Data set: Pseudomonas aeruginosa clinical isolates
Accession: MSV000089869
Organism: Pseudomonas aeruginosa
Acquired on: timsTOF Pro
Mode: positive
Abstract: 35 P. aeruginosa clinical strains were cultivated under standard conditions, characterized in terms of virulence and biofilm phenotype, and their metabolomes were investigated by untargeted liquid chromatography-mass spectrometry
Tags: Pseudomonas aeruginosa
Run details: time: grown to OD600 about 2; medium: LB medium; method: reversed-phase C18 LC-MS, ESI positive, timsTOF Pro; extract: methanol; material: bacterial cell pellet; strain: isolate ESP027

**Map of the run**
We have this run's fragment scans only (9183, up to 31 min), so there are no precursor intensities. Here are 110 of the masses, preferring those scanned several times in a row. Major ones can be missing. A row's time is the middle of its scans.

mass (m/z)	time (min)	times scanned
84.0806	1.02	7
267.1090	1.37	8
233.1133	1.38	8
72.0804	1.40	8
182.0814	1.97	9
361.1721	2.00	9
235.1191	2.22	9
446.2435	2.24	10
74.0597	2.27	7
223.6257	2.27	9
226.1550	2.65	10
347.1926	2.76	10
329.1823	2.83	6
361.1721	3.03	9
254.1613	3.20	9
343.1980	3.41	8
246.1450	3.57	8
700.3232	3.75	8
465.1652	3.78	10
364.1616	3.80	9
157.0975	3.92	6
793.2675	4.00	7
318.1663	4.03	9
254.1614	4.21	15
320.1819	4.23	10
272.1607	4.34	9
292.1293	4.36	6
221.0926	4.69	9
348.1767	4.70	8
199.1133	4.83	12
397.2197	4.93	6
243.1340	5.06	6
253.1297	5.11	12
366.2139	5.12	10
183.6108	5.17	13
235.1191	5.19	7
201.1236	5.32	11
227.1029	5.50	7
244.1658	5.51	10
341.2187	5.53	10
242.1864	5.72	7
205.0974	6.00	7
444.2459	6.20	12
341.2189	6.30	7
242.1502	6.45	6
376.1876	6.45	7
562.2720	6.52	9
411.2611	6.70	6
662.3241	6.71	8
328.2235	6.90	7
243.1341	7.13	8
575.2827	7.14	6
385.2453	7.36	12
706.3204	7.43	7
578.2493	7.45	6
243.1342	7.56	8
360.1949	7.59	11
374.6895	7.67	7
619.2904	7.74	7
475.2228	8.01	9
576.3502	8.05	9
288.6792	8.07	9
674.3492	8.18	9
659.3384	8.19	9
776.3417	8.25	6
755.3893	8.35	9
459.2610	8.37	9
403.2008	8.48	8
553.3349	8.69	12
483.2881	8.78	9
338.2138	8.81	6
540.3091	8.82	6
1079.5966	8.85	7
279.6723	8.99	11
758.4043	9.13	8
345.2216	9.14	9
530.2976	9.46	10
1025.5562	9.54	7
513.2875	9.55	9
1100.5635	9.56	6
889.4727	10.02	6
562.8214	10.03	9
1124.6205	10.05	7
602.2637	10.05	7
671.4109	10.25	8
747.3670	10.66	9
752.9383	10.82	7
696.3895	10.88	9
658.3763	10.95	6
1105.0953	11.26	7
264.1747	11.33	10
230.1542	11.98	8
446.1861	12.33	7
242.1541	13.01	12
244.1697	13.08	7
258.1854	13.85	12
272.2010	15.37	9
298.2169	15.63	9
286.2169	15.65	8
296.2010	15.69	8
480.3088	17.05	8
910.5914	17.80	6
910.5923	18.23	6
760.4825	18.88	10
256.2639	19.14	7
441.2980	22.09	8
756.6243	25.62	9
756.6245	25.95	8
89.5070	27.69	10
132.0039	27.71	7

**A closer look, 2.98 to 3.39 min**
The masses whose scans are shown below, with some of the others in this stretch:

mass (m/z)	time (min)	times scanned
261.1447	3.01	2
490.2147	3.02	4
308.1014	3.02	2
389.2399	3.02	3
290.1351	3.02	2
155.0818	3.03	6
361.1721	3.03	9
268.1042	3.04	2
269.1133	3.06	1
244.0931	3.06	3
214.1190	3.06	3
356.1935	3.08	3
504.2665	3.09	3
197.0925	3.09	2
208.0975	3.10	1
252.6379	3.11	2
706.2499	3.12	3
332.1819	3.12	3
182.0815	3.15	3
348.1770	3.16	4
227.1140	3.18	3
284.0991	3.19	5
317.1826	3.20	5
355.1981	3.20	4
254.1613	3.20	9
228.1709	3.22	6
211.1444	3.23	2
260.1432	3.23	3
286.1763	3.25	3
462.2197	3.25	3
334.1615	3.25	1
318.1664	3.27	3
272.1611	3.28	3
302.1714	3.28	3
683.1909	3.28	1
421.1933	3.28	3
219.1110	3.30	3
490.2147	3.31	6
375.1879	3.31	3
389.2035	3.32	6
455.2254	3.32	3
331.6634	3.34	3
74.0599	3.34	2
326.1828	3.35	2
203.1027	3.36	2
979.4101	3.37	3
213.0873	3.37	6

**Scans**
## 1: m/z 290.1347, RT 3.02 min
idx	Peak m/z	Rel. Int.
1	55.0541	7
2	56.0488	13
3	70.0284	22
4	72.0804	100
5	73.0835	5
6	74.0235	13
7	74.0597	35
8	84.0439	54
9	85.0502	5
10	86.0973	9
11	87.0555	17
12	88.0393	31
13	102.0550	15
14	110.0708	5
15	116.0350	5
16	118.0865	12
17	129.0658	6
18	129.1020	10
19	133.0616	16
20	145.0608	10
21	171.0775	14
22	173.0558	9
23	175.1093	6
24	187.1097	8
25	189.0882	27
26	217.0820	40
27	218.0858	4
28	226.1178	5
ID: Ion C11H20N3O6+, likely [M+H]+ of C11H19N3O6; structure open. (p = 0.99).
Peaks: 217.0820 C8H13N2O5+ (loss of C3H7NO); 189.0882 C7H13N2O4+ (loss of C4H7NO2); 173.0558 C6H9N2O4+ (loss of C5H11NO2); 171.0775 C7H11N2O3+ (loss of C4H9NO3); 145.0608 C5H9N2O3+ (loss of C6H11NO3); 133.0616 C4H9N2O3+ (loss of C7H11NO3); 129.1020 C6H13N2O+ (loss of C5H7NO5); 129.0658 C5H9N2O2+ (loss of C6H11NO4); 118.0865 C5H12NO2+ (loss of C6H8N2O4); 116.0350 C4H6NO3+ (loss of C7H14N2O3); 110.0708 C5H8N3+ (loss of C6H12O6); 102.0550 C4H8NO2+ (loss of C7H12N2O4); 88.0393 C3H6NO2+; 87.0555 C3H7N2O+; 86.0973 C5H12N+; 84.0439 C4H6NO+; 74.0597 C3H8NO+; 74.0235 C2H4NO2+; 72.0804 C4H10N+; 70.0284 C3H4NO+; 56.0488 C3H6N+; 55.0541 C4H7+

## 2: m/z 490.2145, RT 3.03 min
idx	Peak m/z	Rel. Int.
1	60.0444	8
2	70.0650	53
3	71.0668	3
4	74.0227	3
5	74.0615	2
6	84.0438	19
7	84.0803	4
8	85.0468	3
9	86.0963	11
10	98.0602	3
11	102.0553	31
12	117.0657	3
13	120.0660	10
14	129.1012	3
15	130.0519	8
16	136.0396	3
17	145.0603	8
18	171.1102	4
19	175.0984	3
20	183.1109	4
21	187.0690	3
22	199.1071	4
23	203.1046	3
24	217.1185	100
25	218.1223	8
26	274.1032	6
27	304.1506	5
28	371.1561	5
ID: Ion C19H32N5O10+, likely [M+H]+ of C19H31N5O10; structure open. (p = 0.95).
Peaks: 371.1561 C15H23N4O7+ (loss of C4H9NO3); 304.1506 C12H22N3O6+ (loss of C7H10N2O4); 274.1032 C10H16N3O6+; 217.1185 C9H17N2O4+; 199.1071 C9H15N2O3+; 145.0603 C5H9N2O3+; 120.0660 C4H10NO3+; 102.0553 C4H8NO2+; 86.0963 C5H12N+; 84.0438 C4H6NO+; 70.0650 C4H8N+; 60.0444 C2H6NO+

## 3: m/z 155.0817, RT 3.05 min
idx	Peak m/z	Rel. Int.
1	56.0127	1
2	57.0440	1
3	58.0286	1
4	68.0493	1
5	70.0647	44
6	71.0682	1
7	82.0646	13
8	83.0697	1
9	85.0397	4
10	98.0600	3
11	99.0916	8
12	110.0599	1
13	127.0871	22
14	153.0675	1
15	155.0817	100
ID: The ion is C7H11N2O2+. (p = 1.00). Likely class: Carboxylic acids and derivatives. Possibly formed in the source.
Peaks: 155.0817 C7H11N2O2+ precursor; 127.0871 C6H11N2O+ (loss of CO); 99.0916 C5H11N2+ (loss of C2O2); 98.0600 C5H8NO+ (loss of C2H3NO); 85.0397 C3H5N2O+ (loss of C4H6O); 82.0646 C5H8N+ (loss of C2H3NO2); 70.0647 C4H8N+ (loss of C3H3NO2)

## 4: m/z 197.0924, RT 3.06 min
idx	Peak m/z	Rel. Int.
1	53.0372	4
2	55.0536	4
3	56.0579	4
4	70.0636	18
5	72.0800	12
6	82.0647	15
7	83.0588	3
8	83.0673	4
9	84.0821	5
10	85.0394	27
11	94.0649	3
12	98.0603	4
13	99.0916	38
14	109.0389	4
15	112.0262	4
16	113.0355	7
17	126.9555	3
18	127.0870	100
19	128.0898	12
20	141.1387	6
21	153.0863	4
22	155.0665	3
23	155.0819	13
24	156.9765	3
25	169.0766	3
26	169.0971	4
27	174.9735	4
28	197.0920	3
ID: The ion is C9H13N2O3+. (p = 1.00).
Peaks: 197.0920 C9H13N2O3+ precursor; 169.0971 C8H13N2O2+ (loss of CO); 155.0819 C7H11N2O2+ (loss of C2H2O); 127.0870 C6H11N2O+ (loss of C3H2O2); 113.0355 C4H5N2O2+ (loss of C5H8O); 99.0916 C5H11N2+ (loss of C4H2O3); 85.0394 C3H5N2O+ (loss of C6H8O2); 82.0647 C5H8N+ (loss of C4H5NO3); 72.0800 C4H10N+ (loss of C5H3NO3)

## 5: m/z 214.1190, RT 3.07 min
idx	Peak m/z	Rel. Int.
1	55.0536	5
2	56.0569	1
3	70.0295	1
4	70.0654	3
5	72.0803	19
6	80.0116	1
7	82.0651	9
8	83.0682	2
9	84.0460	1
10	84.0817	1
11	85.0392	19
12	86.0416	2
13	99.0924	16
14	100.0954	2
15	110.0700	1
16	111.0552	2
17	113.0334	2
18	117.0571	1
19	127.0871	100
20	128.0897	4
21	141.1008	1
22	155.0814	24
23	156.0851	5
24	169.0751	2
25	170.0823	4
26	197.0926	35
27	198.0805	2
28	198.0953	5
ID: Ion C9H16N3O3+, likely [M+H]+ of C9H15N3O3; structure open. (p = 0.95).
Peaks: 197.0926 C9H13N2O3+ (loss of NH3); 170.0823 C8H12NO3+ (loss of CH4N2); 155.0814 C7H11N2O2+ (loss of C2H5NO); 127.0871 C6H11N2O+ (loss of C3H5NO2); 99.0924 C5H11N2+ (loss of C4H5NO3); 85.0392 C3H5N2O+ (loss of C6H11NO2); 82.0651 C5H8N+ (loss of C4H8N2O3); 72.0803 C4H10N+ (loss of C5H6N2O3); 55.0536 C4H7+ (loss of C5H9N3O3)
Chance of each structure for C9H15N3O3 [M+H]+: 2-[(2S,5S)-3,6-dioxo-5-propan-2-ylpiperazin-2-yl]acetamide, CC(C)C1NC(=O)C(CC(N)=O)NC1=O (in silico): 0.19; none of these: 0.81

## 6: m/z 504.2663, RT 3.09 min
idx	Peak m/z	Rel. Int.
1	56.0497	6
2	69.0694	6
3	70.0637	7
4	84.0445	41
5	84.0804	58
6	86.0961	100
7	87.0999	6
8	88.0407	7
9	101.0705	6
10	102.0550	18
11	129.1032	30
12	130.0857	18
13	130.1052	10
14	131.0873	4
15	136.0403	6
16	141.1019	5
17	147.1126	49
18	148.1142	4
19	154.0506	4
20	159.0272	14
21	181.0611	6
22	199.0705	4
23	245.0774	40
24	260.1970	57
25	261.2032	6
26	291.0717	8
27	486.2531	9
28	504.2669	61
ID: Ion C21H38N5O9+, likely [M+H]+ of C21H37N5O9; structure open. (p = 0.98).
Peaks: 504.2669 C21H38N5O9+ precursor; 291.0717 C11H15O9+; 260.1970 C12H26N3O3+; 245.0774 C9H13N2O6+; 181.0611 C8H9N2O3+; 159.0272 C4H5N3O4+•; 154.0506 C7H8NO3+; 147.1126 C6H15N2O2+; 141.1019 C7H13N2O+; 136.0403 C7H6NO2+; 130.0857 C6H12NO2+; 129.1032 C6H13N2O+; 102.0550 C4H8NO2+; 101.0705 C4H9N2O+; 86.0961 C5H12N+; 84.0804 C5H10N+; 84.0445 C4H6NO+; 69.0694 C5H9+; 56.0497 C3H6N+
Chance of each structure for C21H37N5O9 [M+H]+: CCC(C)C(NC(=O)C(CC(=O)O)NC(=O)C(N)CCC(=O)O)C(=O)NC(CCCCN)C(=O)O (in silico): 0.15; none of these: 0.85

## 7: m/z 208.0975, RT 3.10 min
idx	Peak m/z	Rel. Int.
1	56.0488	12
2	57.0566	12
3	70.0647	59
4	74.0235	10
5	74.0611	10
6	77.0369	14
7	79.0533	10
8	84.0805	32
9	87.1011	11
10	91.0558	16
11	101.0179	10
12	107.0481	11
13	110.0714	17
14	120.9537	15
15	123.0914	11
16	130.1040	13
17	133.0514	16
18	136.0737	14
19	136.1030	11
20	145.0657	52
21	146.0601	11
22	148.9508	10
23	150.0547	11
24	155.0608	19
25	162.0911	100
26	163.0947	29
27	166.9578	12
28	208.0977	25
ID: Best ion formula, uncertain: C11H14NO3+. (p = 0.81).
Peaks: 208.0977 C11H14NO3+ precursor; 162.0911 C10H12NO+ (loss of CH2O2); 150.0547 C8H8NO2+ (loss of C3H6O); 146.0601 C9H8NO+ (loss of C2H6O2); 145.0657 C10H9O+ (loss of CH5NO2); 133.0514 C8H7NO+•; 84.0805 C5H10N+ (loss of C6H4O3); 74.0611 C3H8NO+ (loss of C8H6O2); 74.0235 C2H4NO2+ (loss of C9H10O); 70.0647 C4H8N+ (loss of C7H6O3); 56.0488 C3H6N+ (loss of C8H8O3)

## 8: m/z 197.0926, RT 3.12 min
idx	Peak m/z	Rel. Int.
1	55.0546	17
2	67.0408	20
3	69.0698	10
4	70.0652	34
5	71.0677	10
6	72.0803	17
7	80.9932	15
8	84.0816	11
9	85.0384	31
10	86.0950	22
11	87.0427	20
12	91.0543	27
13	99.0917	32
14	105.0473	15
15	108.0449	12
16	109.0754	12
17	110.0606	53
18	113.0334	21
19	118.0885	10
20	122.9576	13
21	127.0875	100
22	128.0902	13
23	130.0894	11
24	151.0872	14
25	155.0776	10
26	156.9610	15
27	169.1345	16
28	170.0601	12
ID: Elutes with scan 5, and together they fit one molecule, C9H15N3O3, as [M+H]+ there and [M+H-NH3]+ here. The ion is then C9H13N2O3+.
Peaks: 151.0872 C8H11N2O+ (loss of CH2O2); 127.0875 C6H11N2O+ (loss of C3H2O2); 110.0606 C6H8NO+ (loss of C3H5NO2); 109.0754 C6H9N2+ (loss of C3H4O3); 108.0449 C6H6NO+ (loss of C3H7NO2); 99.0917 C5H11N2+ (loss of C4H2O3); 91.0543 C7H7+ (loss of C2H6N2O3); 84.0816 C5H10N+ (loss of C4H3NO3); 72.0803 C4H10N+ (loss of C5H3NO3); 70.0652 C4H8N+ (loss of C5H5NO3); 69.0698 C5H9+ (loss of C4H4N2O3); 55.0546 C4H7+ (loss of C5H6N2O3)

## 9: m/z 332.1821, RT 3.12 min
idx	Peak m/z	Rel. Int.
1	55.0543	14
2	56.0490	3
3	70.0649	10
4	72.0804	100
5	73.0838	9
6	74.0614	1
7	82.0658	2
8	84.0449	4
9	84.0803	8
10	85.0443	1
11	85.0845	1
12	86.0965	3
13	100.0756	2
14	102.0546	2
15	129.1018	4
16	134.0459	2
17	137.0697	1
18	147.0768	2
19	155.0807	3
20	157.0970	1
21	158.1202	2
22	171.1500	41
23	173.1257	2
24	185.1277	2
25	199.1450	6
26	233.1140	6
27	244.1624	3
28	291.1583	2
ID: Ion C14H26N3O6+, likely [M+H]+ of C14H25N3O6; structure open. (p = 0.99).
Peaks: 233.1140 C9H17N2O5+ (loss of C5H9NO); 199.1450 C10H19N2O2+ (loss of C4H7NO4); 171.1500 C9H19N2O+ (loss of C5H7NO5); 84.0803 C5H10N+; 84.0449 C4H6NO+; 72.0804 C4H10N+; 70.0649 C4H8N+; 55.0543 C4H7+
Chance of each structure for C14H25N3O6 [M+H]+: Val-Val-Asp, CC(C)C(N)C(=O)NC(C(=O)NC(CC(=O)O)C(=O)O)C(C)C: 0.10; none of these: 0.90

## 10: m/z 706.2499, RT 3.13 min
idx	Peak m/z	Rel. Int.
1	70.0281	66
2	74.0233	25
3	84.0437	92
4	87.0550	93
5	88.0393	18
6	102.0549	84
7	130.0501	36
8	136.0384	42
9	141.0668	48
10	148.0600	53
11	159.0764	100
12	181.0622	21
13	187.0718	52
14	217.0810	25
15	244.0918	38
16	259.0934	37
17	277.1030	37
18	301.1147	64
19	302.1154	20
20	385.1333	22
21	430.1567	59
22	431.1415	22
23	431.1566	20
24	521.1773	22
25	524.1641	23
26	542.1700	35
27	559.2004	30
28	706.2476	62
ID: Fragments with one fitting formula: 159.0764 C6H11N2O3+, 130.0501 C5H8NO3+, 102.0549 C4H8NO2+, 88.0393 C3H6NO2+, 87.0550 C3H7N2O+, 74.0233 C2H4NO2+. No formula scored well. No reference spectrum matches.

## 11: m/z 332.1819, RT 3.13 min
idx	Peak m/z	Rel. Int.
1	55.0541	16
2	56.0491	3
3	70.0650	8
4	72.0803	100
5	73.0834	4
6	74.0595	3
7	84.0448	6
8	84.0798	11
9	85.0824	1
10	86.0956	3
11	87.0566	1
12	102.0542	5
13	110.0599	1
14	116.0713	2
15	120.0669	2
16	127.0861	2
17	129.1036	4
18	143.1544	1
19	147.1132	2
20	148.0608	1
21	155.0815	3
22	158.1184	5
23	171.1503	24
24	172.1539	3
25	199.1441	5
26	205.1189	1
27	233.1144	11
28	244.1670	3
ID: Ion C14H26N3O6+, likely [M+H]+ of C14H25N3O6; structure open. (p = 0.99).
Peaks: 233.1144 C9H17N2O5+ (loss of C5H9NO); 199.1441 C10H19N2O2+ (loss of C4H7NO4); 171.1503 C9H19N2O+ (loss of C5H7NO5); 158.1184 C8H16NO2+ (loss of C6H10N2O4); 102.0542 C4H8NO2+; 84.0448 C4H6NO+; 72.0803 C4H10N+; 70.0650 C4H8N+; 55.0541 C4H7+
Chance of each structure for C14H25N3O6 [M+H]+: Val-Val-Asp, CC(C)C(N)C(=O)NC(C(=O)NC(CC(=O)O)C(=O)O)C(C)C: 0.10; none of these: 0.90

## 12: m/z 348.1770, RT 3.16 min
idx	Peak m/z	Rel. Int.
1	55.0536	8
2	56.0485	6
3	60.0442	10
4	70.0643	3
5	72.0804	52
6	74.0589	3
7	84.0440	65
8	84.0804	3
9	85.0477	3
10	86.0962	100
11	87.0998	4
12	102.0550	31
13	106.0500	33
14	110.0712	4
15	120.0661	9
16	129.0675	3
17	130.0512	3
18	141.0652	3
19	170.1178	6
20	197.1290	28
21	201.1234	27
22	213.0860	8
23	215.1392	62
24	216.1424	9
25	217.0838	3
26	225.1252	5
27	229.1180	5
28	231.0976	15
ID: Tentatively Glu-Leu-Ser, CC(C)CC(NC(=O)C(N)CCC(=O)O)C(=O)NC(CO)C(=O)O or a related isomer (C14H25N3O7, [M+H]+). (p = 0.50).
Peaks: 231.0976 C9H15N2O5+ (loss of C5H11NO2); 229.1180 C10H17N2O4+ (loss of C4H9NO3); 215.1392 C10H19N2O3+ (loss of C4H7NO4); 201.1234 C9H17N2O3+ (loss of C5H9NO4); 197.1290 C10H17N2O2+ (loss of C4H9NO5); 170.1178 C9H16NO2+ (loss of C5H10N2O5); 120.0661 C4H10NO3+; 110.0712 C5H8N3+; 106.0500 C3H8NO3+; 102.0550 C4H8NO2+; 86.0962 C5H12N+; 84.0440 C4H6NO+; 72.0804 C4H10N+; 60.0442 C2H6NO+; 55.0536 C4H7+
Chance of each structure for C14H25N3O7 [M+H]+: Glu-Leu-Ser, CC(C)CC(NC(=O)C(N)CCC(=O)O)C(=O)NC(CO)C(=O)O: 0.04; Leu-Glu-Ser, CC(C)CC(N)C(=O)NC(CCC(=O)O)C(=O)NC(CO)C(=O)O: 0.04; Ile-Glu-Ser, CCC(C)C(N)C(=O)NC(CCC(=O)O)C(=O)NC(CO)C(=O)O: 0.04; none of these: 0.88

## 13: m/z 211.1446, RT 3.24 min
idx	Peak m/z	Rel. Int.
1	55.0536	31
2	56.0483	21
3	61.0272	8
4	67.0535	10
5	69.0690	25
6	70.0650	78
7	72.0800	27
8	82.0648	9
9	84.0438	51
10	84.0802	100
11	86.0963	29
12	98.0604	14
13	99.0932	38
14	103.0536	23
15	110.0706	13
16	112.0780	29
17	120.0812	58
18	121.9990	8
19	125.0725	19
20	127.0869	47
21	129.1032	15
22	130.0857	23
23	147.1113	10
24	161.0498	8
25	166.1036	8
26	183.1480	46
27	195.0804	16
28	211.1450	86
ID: Best ion formula, uncertain: C11H19N2O2+. (p = 0.82).
Peaks: 211.1450 C11H19N2O2+ precursor; 130.0857 C6H12NO2+ (loss of C5H7N); 129.1032 C6H13N2O+ (loss of C5H6O); 127.0869 C6H11N2O+ (loss of C5H8O); 120.0812 C8H10N+ (loss of C3H9NO2); 103.0536 C8H7+; 98.0604 C5H8NO+ (loss of C6H11NO); 86.0963 C5H12N+ (loss of C6H7NO2); 84.0802 C5H10N+ (loss of C6H9NO2); 84.0438 C4H6NO+ (loss of C7H13NO); 82.0648 C5H8N+ (loss of C6H11NO2); 72.0800 C4H10N+ (loss of C7H9NO2); 70.0650 C4H8N+ (loss of C7H11NO2); 67.0535 C5H7+ (loss of C6H12N2O2); 55.0536 C4H7+ (loss of C7H12N2O2)

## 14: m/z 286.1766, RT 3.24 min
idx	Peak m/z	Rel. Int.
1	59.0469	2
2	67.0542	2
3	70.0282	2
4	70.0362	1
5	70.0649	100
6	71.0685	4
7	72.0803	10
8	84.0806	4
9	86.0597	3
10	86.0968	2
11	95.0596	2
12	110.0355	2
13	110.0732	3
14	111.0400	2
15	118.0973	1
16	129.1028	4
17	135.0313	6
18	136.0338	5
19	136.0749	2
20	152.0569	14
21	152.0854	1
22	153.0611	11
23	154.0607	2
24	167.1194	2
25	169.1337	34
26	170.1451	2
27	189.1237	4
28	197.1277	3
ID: Tentatively Pro-Val-Ala, CC(NC(=O)C(NC(=O)C1CCCN1)C(C)C)C(=O)O or a related isomer (C13H23N3O4, [M+H]+). (p = 0.64).
Peaks: 189.1237 C8H17N2O3+ (loss of C5H7NO); 169.1337 C9H17N2O+ (loss of C4H7NO3); 129.1028 C6H13N2O+ (loss of C7H11NO3); 72.0803 C4H10N+; 70.0649 C4H8N+

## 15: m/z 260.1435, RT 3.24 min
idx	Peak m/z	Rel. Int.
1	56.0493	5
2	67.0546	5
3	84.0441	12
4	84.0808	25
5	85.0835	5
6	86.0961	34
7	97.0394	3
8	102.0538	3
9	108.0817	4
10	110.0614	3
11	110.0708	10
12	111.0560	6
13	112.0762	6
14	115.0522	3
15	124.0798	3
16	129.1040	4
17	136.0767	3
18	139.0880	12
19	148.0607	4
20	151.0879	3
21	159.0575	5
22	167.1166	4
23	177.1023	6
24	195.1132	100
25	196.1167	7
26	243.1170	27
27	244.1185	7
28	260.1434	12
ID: Ion C11H22N3O2S+, likely [M+H]+ of C11H21N3O2S; structure open. (p = 0.81).
Peaks: 260.1434 C11H22N3O2S+ precursor; 243.1170 C11H19N2O2S+ (loss of NH3); 195.1132 C10H15N2O2+; 177.1023 C10H13N2O+; 112.0762 C6H10NO+ (loss of C5H12N2OS); 111.0560 C5H7N2O+ (loss of C6H15NOS); 110.0708 C5H8N3+ (loss of C6H14O2S); 86.0961 C5H12N+ (loss of C6H10N2O2S); 84.0808 C5H10N+ (loss of C6H12N2O2S); 84.0441 C4H6NO+ (loss of C7H16N2OS); 67.0546 C5H7+ (loss of C6H15N3O2S); 56.0493 C3H6N+

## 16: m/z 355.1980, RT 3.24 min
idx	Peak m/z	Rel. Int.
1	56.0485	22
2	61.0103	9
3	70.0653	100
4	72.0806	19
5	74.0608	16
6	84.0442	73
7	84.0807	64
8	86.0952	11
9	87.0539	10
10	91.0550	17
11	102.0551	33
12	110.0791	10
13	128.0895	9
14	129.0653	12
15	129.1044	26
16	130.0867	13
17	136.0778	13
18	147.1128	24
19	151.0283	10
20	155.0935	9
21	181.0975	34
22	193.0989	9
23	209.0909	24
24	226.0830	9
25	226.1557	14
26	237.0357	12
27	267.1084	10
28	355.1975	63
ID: Likely PyroGlu-Pro-Lys, NCCCCC(NC(=O)C1CCCN1C(=O)C1CCC(=O)N1)C(=O)O or a close isomer (C16H26N4O5, [M+H]+). (p = 0.82).
Peaks: 355.1975 C16H27N4O5+ precursor; 267.1084 C11H15N4O4+ (loss of C5H12O); 226.1557 C11H20N3O2+ (loss of C5H7NO3); 226.0830 C9H12N3O4+ (loss of C7H15NO); 181.0975 C9H13N2O2+ (loss of C7H14N2O3); 155.0935 C6H11N4O+; 147.1128 C6H15N2O2+; 130.0867 C6H12NO2+; 129.0653 C5H9N2O2+; 102.0551 C4H8NO2+; 91.0550 C7H7+; 84.0807 C5H10N+; 84.0442 C4H6NO+; 74.0608 C3H8NO+; 72.0806 C4H10N+; 70.0653 C4H8N+
Chance of each structure for C16H26N4O5 [M+H]+: PyroGlu-Pro-Lys, NCCCCC(NC(=O)C1CCCN1C(=O)C1CCC(=O)N1)C(=O)O: 0.44; none of these: 0.56

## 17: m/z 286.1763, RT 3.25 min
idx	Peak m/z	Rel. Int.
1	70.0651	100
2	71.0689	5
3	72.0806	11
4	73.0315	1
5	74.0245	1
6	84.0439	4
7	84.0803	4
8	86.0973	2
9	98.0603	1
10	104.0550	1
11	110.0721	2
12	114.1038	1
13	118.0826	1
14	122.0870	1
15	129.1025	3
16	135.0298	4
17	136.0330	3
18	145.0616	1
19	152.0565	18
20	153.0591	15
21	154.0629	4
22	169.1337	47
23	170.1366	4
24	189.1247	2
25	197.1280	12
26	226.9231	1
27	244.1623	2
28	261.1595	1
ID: Tentatively Pro-Val-Ala, CC(NC(=O)C(NC(=O)C1CCCN1)C(C)C)C(=O)O or a related isomer (C13H23N3O4, [M+H]+). (p = 0.65). Likely class: Carboxylic acids and derivatives.
Peaks: 197.1280 C10H17N2O2+ (loss of C3H7NO2); 169.1337 C9H17N2O+ (loss of C4H7NO3); 84.0803 C5H10N+; 72.0806 C4H10N+; 70.0651 C4H8N+

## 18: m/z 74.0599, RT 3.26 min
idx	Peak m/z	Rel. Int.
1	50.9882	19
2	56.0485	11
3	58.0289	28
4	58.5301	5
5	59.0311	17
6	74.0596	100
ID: Ion C3H8NO+, likely [M+H]+ of C3H7NO; structure open.

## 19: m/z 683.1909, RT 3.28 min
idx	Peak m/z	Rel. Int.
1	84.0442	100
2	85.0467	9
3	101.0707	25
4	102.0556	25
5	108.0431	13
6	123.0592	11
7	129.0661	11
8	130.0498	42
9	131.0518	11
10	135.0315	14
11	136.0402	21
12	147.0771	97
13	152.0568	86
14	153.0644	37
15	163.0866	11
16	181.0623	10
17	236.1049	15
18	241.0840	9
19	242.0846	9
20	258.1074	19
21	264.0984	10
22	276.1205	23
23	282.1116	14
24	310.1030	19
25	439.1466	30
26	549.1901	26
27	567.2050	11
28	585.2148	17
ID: Neutral losses: H3PO4 to 585.2148. Fragments with one fitting formula: 147.0771 C5H11N2O3+, 130.0498 C5H8NO3+, 129.0661 C5H9N2O2+, 102.0556 C4H8NO2+, 101.0707 C4H9N2O+, 84.0442 C4H6NO+. Commonly read as 84.0442 (glutamate or glutamine fragment), though other structures fit. No formula scored well. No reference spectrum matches.

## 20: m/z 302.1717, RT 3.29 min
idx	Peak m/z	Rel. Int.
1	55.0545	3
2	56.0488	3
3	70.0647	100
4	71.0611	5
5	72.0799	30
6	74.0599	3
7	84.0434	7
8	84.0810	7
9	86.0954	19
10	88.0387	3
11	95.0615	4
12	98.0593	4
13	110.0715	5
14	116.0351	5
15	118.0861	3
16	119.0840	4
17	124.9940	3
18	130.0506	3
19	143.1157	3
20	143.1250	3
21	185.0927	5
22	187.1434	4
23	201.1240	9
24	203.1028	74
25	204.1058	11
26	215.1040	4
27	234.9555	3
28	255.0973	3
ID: Tentatively Val-Pro-Ser, CC(C)C(N)C(=O)N1CCCC1C(=O)NC(CO)C(=O)O or a related isomer (C13H23N3O5, [M+H]+). (p = 0.55).
Peaks: 203.1028 C8H15N2O4+ (loss of C5H9NO); 201.1240 C9H17N2O3+ (loss of C4H7NO2); 187.1434 C9H19N2O2+ (loss of C4H5NO3); 185.0927 C8H13N2O3+ (loss of C5H11NO2); 116.0351 C4H6NO3+ (loss of C9H18N2O2); 110.0715 C5H8N3+ (loss of C8H16O5); 98.0593 C5H8NO+; 84.0810 C5H10N+; 72.0799 C4H10N+; 71.0611 C3H7N2+; 70.0647 C4H8N+

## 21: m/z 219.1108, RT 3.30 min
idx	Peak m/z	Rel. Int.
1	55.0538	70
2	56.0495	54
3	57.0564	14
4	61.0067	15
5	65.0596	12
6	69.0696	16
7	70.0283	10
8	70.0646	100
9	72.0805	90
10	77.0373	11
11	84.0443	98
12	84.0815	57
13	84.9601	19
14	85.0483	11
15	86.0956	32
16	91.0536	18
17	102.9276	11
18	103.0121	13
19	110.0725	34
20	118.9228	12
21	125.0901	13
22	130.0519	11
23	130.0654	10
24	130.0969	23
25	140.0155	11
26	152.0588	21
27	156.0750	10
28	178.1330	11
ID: Fragments with one fitting formula: 84.0815 C5H10N+, 84.0443 C4H6NO+, 72.0805 C4H10N+, 70.0646 C4H8N+, 70.0283 C3H4NO+, 69.0696 C5H9+, 56.0495 C3H6N+, 55.0538 C4H7+. Commonly read as 84.0815 (lysine or pipecolate immonium), 84.0443 (glutamate or glutamine fragment), 70.0646 (proline immonium), though other structures fit. No formula scored well. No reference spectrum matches.

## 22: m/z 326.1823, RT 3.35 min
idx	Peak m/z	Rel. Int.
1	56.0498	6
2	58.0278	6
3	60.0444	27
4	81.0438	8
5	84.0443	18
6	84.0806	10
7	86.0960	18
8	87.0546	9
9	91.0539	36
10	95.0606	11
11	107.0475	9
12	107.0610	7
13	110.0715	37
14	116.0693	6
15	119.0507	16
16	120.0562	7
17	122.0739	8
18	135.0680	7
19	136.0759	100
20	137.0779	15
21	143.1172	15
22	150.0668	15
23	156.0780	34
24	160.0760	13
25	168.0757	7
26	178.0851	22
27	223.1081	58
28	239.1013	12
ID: Fragments with one fitting formula: 136.0759 C8H10NO+, 110.0715 C5H8N3+, 107.0610 C6H7N2+, 95.0606 C5H7N2+, 91.0539 C7H7+, 86.0960 C5H12N+, 84.0806 C5H10N+, 84.0443 C4H6NO+, 60.0444 C2H6NO+, 56.0498 C3H6N+. Commonly read as 136.0759 (tyrosine immonium), 110.0715 (histidine immonium), 91.0539 (benzyl or tropylium), though other structures fit. Formula candidates: C14H24N5O4+ 0.24. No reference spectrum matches.

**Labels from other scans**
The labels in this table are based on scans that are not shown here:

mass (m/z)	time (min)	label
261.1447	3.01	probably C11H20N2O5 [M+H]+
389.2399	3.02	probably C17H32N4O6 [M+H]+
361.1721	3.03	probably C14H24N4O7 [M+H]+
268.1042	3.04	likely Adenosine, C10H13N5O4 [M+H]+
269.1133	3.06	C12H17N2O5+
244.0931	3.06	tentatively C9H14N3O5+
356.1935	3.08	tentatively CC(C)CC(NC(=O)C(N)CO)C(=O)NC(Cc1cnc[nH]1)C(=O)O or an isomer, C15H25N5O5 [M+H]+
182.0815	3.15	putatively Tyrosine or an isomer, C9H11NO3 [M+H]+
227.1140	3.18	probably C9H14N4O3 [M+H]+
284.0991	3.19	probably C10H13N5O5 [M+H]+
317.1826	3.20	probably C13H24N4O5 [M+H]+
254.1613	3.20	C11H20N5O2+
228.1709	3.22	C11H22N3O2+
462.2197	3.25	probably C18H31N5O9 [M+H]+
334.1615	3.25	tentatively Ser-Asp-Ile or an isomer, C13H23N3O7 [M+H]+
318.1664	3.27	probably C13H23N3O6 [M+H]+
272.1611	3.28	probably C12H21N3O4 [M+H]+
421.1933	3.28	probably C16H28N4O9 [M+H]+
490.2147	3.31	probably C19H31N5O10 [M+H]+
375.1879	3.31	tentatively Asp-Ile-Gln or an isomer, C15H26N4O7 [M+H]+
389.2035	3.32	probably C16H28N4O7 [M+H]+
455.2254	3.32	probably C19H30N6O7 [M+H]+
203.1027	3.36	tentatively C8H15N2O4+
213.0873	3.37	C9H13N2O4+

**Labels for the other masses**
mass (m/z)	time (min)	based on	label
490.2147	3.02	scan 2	probably C19H31N5O10 [M+H]+
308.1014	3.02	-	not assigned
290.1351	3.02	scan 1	probably C11H19N3O6 [M+H]+
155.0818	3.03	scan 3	C7H11N2O2+
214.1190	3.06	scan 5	probably C9H15N3O3 [M+H]+
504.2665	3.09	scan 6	probably C21H37N5O9 [M+H]+
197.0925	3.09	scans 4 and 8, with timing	probably [M+H-NH3]+ of the molecule that gives 214.1190 (C9H15N3O3)
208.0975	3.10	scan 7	tentatively C11H14NO3+
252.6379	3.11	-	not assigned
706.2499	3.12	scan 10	not assigned
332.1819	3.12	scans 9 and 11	probably C14H25N3O6 [M+H]+
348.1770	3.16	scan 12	tentatively Glu-Leu-Ser or an isomer, C14H25N3O7 [M+H]+
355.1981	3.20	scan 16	likely PyroGlu-Pro-Lys or an isomer, C16H26N4O5 [M+H]+
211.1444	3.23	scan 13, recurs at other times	tentatively C11H19N2O2+ (perhaps background, or a peak's tail)
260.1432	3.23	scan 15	probably C11H21N3O2S [M+H]+
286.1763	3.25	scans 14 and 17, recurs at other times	tentatively Pro-Val-Ala or an isomer, C13H23N3O4 [M+H]+ (perhaps background, or a peak's tail)
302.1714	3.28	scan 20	tentatively Val-Pro-Ser or an isomer, C13H23N3O5 [M+H]+
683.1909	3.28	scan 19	not assigned
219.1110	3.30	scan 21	not assigned
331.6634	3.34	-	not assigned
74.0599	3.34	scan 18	probably C3H7NO [M+H]+
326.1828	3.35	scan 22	not assigned
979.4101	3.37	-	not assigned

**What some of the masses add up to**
- At 3.06 min, 2 masses probably come from one molecule, C9H15N3O3: 214.1190 [M+H]+ and 197.0925 [M+H-NH3]+.